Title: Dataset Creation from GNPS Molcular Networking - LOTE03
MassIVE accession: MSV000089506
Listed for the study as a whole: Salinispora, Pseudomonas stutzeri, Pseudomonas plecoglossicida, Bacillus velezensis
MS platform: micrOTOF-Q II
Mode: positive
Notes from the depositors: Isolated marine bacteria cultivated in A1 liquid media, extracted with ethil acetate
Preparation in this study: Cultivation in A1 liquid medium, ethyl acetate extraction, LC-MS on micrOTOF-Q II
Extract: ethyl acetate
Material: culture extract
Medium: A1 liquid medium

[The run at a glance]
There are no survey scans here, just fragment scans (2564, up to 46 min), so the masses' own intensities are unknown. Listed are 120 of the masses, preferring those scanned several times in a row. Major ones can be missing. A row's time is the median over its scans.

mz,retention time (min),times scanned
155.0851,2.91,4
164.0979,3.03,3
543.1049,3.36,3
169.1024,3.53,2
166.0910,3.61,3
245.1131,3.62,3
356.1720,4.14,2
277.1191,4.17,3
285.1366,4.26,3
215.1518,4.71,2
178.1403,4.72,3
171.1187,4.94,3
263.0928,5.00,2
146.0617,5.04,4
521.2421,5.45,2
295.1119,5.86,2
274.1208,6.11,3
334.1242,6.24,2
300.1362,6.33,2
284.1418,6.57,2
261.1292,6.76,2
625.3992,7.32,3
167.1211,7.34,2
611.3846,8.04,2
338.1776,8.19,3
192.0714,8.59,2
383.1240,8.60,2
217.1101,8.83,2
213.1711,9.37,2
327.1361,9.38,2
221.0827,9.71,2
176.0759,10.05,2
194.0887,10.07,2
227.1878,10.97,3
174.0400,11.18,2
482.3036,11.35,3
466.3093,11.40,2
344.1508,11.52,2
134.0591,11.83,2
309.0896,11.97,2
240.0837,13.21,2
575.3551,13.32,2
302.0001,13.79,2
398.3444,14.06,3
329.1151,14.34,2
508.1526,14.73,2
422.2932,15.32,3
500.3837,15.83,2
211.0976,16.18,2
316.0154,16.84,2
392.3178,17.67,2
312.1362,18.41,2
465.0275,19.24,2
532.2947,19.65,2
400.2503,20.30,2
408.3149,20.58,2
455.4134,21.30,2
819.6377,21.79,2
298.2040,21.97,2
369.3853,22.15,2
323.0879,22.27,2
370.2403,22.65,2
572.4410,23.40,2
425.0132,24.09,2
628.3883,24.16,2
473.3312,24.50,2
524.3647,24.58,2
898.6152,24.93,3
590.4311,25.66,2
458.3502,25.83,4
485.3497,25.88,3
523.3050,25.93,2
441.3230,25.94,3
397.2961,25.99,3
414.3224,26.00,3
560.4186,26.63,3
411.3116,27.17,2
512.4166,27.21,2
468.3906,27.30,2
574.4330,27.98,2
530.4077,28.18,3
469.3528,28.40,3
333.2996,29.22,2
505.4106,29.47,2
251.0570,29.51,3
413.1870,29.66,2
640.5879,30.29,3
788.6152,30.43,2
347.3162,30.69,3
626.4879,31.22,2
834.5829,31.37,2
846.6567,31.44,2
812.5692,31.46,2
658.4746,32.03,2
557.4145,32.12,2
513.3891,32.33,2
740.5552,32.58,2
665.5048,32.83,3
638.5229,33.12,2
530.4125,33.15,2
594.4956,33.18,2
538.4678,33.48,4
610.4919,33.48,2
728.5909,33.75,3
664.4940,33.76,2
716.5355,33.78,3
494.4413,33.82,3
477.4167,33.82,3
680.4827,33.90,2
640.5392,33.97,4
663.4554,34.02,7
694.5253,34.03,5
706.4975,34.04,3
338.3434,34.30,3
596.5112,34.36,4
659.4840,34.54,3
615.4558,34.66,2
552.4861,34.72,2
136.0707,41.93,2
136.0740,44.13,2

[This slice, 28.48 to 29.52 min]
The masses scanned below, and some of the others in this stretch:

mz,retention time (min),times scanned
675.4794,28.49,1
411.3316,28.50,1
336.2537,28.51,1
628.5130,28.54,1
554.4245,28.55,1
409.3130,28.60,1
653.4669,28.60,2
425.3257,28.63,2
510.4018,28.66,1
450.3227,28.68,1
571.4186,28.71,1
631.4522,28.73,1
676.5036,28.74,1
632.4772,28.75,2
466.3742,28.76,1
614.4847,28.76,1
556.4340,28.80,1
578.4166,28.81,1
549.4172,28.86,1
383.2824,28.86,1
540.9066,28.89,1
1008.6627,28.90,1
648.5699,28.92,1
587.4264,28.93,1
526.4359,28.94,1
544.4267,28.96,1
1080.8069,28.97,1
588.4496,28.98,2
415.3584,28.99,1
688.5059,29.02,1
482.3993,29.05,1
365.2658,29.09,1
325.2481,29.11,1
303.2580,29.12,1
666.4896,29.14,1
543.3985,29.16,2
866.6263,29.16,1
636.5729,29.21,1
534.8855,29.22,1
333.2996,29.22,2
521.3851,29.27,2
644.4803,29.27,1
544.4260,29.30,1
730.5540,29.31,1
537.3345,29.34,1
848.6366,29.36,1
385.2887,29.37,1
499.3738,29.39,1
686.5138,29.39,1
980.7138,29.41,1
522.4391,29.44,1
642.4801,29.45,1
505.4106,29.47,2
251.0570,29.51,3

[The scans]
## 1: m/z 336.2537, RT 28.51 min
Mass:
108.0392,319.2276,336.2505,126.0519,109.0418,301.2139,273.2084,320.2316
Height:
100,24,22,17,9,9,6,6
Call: Losses from the precursor: NH3 to 319.2276. Tentative formulas, best first: C15H34N3O5+ 0.24.

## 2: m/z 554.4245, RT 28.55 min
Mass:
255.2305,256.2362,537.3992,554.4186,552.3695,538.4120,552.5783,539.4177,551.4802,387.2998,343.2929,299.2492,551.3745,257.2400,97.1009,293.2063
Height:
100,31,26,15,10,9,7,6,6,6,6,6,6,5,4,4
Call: Likely formula C28H56O9 ([M+NH4]+, ion C28H60NO9+). Class: Fatty Acyls. This scan alone may not settle the call.
Peak formulas, by exact mass:
- 97.1009 = C7H13+
- 255.2305 = C16H31O2+
- 537.3992 = C28H57O9+
Chance of each structure for C28H56O9 [M+NH4]+:
- CCCCCCCCCCCCCC(=O)OCCOCCOCCOCCOCCOCCOCCO, p=40%
- not listed, p=60%

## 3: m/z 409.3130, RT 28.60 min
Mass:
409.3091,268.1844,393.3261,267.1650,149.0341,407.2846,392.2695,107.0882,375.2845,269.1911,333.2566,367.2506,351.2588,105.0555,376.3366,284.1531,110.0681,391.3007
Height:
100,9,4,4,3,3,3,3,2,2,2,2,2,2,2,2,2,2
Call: Losses from the precursor: H2O to 391.3007.

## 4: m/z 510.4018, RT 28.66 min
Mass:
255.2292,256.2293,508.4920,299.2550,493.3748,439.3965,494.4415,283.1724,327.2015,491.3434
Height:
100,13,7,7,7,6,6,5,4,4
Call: Ion formula C26H56NO8+; adduct and structure open. This scan alone may not settle the call. Some main peaks are unassigned, so the spectrum may be mixed.

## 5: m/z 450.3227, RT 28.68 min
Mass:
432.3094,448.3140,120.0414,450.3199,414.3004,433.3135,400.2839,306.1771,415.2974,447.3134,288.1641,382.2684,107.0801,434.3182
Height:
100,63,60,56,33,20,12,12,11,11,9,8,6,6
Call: Likely formula C26H43NO5 ([M+H]+, ion C26H44NO5+).
Peak formulas, by exact mass:
- 400.2839 = C25H38NO3+
- 414.3004 = C26H40NO3+
- 432.3094 = C26H42NO4+
Chance of each structure for C26H43NO5 [M+H]+:
- glycodeoxycholic acid, CC(CCC(=O)NCC(=O)O)C1CCC2C3CCC4CC(O)CCC4(C)C3CC(O)C12C, p=26%
- not listed, p=74%

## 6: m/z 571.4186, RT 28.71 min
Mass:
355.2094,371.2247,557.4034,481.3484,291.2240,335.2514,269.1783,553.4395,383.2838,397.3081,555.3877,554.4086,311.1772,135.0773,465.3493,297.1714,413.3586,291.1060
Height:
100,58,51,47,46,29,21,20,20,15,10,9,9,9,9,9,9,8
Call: Ion formula probably C32H59O8+. This ion alone may not settle the call.

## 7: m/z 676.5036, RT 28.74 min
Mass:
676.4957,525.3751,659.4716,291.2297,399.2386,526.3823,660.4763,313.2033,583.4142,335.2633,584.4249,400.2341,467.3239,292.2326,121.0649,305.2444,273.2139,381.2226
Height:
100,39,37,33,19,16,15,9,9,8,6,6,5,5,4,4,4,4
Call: Ion formula probably C36H70NO10+.
Peak formulas, by exact mass:
- 121.0649 = C8H9O+
- 291.2297 = C19H31O2+
- 313.2033 = C17H29O5+
- 467.3239 = C23H47O9+
- 659.4716 = C36H67O10+
- 676.4957 = C36H70NO10+ precursor

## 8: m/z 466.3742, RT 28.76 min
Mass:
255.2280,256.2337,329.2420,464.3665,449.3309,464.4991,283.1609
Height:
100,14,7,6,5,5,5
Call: Ion formula C24H52NO7+; adduct and structure open. This scan alone may not settle the call. Some main peaks are unassigned, so the spectrum may be mixed.

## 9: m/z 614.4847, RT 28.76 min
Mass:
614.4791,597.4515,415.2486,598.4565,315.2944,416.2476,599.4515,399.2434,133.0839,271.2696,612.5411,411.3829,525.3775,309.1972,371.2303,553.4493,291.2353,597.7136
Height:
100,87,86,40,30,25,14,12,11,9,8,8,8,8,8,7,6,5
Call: Ion formula C31H68NO10+; adduct and structure open. This scan alone may not settle the call.

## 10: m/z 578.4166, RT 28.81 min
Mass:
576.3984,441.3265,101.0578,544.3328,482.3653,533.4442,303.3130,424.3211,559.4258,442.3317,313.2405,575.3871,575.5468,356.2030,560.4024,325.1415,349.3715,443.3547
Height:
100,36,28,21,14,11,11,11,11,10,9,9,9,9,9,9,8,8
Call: Unassigned.

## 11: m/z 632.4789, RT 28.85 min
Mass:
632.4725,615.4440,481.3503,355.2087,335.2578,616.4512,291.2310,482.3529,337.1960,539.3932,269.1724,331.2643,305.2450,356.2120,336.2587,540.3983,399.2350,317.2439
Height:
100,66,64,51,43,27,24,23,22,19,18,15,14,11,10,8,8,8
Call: Ion formula probably C34H66NO9+.
Peak formulas, by exact mass:
- 269.1724 = C15H25O4+
- 291.2310 = C19H31O2+
- 305.2450 = C20H33O2+
- 331.2643 = C22H35O2+
- 335.2578 = C21H35O3+
- 539.3932 = C31H55O7+
- 615.4440 = C34H63O9+
- 632.4725 = C34H66NO9+ precursor

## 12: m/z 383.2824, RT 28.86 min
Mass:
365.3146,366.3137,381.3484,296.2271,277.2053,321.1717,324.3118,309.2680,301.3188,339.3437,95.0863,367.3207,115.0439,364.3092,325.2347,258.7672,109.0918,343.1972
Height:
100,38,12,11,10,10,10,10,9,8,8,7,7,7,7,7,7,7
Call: Ion formula probably C20H40NaO5+. This ion alone may not settle the call.

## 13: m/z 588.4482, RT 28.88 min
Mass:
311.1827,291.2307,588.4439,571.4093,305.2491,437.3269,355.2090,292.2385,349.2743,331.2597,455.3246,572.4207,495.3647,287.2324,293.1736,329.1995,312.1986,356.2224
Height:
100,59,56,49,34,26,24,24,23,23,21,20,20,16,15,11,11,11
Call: Ion formula probably C32H62NO8+. This scan alone may not settle the call.

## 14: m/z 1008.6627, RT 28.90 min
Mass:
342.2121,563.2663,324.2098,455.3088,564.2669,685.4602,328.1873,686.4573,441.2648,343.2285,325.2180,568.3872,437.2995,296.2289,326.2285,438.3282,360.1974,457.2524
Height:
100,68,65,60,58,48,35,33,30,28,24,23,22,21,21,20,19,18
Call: Likely formula C51H89N7O13 ([M+H]+, ion C51H90N7O13+). This scan alone may not settle the call.
Peak formulas, by exact mass:
- 296.2289 = C11H30N5O4+
- 324.2098 = C20H26N3O+
- 438.3282 = C19H44N5O6+
Chance of each structure for C51H89N7O13 [M+H]+:
- Surfactin A, CC(C)CCCCCCCC1CC(=O)NC(CCC(=O)O)C(=O)NC(CC(C)C)C(=O)NC(CC(C)C)C(=O)NC(C(C)C)C(=O)NC(CC(=O)O)C(=O)NC(CC(C)C)C(=O)NC(CC(C)C)C(=O)O1, p=7%
- CCC(C)C1NC(=O)C(CC(C)C)NC(=O)C(CC(=O)O)NC(=O)C(C(C)C)NC(=O)C(CC(C)C)NC(=O)C(CC(C)C)NC(=O)C(CCC(=O)O)NC(=O)CC(CCCCCCCC(C)C)OC1=O, p=3%
- not listed, p=90%

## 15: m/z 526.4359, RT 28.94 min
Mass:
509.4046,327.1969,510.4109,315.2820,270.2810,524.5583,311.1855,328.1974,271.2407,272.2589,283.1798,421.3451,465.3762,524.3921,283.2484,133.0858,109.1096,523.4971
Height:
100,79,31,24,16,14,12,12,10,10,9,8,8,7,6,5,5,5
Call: Likely formula C27H56O8 ([M+NH4]+, ion C27H60NO8+).

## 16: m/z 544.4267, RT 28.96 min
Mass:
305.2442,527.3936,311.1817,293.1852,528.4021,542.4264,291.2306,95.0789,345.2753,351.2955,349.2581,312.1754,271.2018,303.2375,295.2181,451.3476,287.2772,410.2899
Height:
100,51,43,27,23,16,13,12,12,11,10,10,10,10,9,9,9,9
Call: Ion formula probably C30H58NO7+. This scan alone may not settle the call.

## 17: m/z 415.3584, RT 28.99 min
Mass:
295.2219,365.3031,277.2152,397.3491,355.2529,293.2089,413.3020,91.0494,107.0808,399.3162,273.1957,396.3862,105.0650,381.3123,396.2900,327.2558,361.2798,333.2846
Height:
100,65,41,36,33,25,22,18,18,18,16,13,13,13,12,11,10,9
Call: Losses from the precursor: H2O to 397.3491. By mass alone: 107.0808 C3H11N2O2+, 105.0650 C3H9N2O2+.

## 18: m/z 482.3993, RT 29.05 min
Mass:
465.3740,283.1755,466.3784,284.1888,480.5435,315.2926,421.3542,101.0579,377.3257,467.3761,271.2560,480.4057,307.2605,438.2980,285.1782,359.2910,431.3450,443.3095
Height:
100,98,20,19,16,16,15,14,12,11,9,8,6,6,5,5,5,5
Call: Losses from the precursor: NH3 to 465.3740. Tentative formulas, best first: C27H52N3O4+ 0.43.

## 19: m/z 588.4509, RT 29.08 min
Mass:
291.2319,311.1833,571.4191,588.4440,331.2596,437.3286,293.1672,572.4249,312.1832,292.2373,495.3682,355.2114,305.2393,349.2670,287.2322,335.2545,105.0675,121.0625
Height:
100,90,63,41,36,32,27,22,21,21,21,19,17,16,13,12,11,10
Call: Ion formula probably C32H62NO8+.
Peak formulas, by exact mass:
- 291.2319 = C19H31O2+
- 311.1833 = C17H27O5+
- 312.1832 = C16H26NO5+
- 495.3682 = C29H51O6+
- 571.4191 = C32H59O8+
- 588.4440 = C32H62NO8+ precursor

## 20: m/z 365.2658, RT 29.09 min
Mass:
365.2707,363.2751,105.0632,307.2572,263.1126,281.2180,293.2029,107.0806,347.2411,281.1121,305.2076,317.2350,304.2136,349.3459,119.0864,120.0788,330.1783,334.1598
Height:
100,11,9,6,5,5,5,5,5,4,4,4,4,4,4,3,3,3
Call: By mass alone: 119.0864 C9H11+, 107.0806 C3H11N2O2+.

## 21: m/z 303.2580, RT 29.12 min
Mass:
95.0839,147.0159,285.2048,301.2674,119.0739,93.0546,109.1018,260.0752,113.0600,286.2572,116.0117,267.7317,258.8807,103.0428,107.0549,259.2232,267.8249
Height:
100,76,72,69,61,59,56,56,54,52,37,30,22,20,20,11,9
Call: By mass alone: 93.0546 C3H9O3+.

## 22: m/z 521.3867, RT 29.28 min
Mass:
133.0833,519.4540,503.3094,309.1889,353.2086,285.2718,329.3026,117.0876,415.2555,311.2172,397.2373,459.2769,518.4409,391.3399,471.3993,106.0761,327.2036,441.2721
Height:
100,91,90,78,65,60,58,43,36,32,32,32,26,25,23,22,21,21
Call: No confident match or formula.

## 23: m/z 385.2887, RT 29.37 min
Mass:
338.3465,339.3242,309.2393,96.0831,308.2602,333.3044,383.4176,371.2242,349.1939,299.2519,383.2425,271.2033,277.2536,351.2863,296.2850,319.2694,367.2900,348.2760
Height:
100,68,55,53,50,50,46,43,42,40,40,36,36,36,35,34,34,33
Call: No confident match or formula.

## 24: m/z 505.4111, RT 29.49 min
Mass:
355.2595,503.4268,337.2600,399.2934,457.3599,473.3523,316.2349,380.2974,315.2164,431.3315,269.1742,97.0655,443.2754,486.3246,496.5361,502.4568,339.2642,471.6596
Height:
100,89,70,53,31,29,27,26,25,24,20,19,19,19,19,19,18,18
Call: Ion formula probably C28H57O7+. This ion alone may not settle the call.

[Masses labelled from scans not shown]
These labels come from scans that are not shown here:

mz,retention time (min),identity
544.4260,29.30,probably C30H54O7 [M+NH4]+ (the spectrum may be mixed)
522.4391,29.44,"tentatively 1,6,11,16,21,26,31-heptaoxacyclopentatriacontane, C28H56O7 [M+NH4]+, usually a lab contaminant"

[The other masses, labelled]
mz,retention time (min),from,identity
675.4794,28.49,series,"likely a PEG-type polymer or detergent, in a series 44.026 Da apart in neutral mass"
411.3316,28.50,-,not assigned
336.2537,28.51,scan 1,not assigned
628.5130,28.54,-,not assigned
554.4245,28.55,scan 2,"probably C28H56O9 [M+NH4]+, in a PEG-type series, so probably a contaminant"
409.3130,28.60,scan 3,not assigned
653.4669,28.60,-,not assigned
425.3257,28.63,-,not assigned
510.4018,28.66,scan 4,"probably C26H56NO8+ (the spectrum may be mixed), in a PEG-type series, so probably a contaminant"
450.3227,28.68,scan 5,probably C26H43NO5 [M+H]+
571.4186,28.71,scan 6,tentatively C32H59O8+
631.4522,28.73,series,"likely a PEG-type polymer or detergent, in a series 44.026 Da apart in neutral mass"
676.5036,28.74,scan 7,tentatively C36H70NO10+
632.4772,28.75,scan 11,tentatively C34H66NO9+
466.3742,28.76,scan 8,"probably C24H52NO7+ (the spectrum may be mixed), in a PEG-type series, so probably a contaminant"
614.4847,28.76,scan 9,probably C31H68NO10+
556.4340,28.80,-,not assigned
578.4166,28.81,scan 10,not assigned
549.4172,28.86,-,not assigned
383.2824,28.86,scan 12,tentatively C20H40NaO5+
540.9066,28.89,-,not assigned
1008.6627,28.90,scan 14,probably C51H89N7O13 [M+H]+
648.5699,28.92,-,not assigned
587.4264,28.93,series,"likely a PEG-type polymer or detergent, in a series 44.026 Da apart in neutral mass"
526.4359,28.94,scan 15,probably C27H56O8 [M+NH4]+
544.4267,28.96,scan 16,tentatively C30H58NO7+
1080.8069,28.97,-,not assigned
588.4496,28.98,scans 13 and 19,tentatively C32H62NO8+
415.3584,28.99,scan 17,not assigned
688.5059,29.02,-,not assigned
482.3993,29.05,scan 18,not assigned
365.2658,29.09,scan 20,not assigned
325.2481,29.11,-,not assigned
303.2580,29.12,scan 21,not assigned
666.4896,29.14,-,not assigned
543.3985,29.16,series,"likely a PEG-type polymer or detergent, in a series 44.026 Da apart in neutral mass"
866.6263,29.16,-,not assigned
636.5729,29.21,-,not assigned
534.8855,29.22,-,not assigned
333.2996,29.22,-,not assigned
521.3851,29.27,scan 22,not assigned
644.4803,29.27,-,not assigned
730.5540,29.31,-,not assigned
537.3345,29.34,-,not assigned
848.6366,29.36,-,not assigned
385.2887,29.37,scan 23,not assigned
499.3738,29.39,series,"likely a PEG-type polymer or detergent, in a series 44.026 Da apart in neutral mass"
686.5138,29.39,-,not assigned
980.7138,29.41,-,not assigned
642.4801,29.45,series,"likely a PEG-type polymer or detergent, in a series 44.026 Da apart in neutral mass"
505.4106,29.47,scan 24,tentatively C28H57O7+
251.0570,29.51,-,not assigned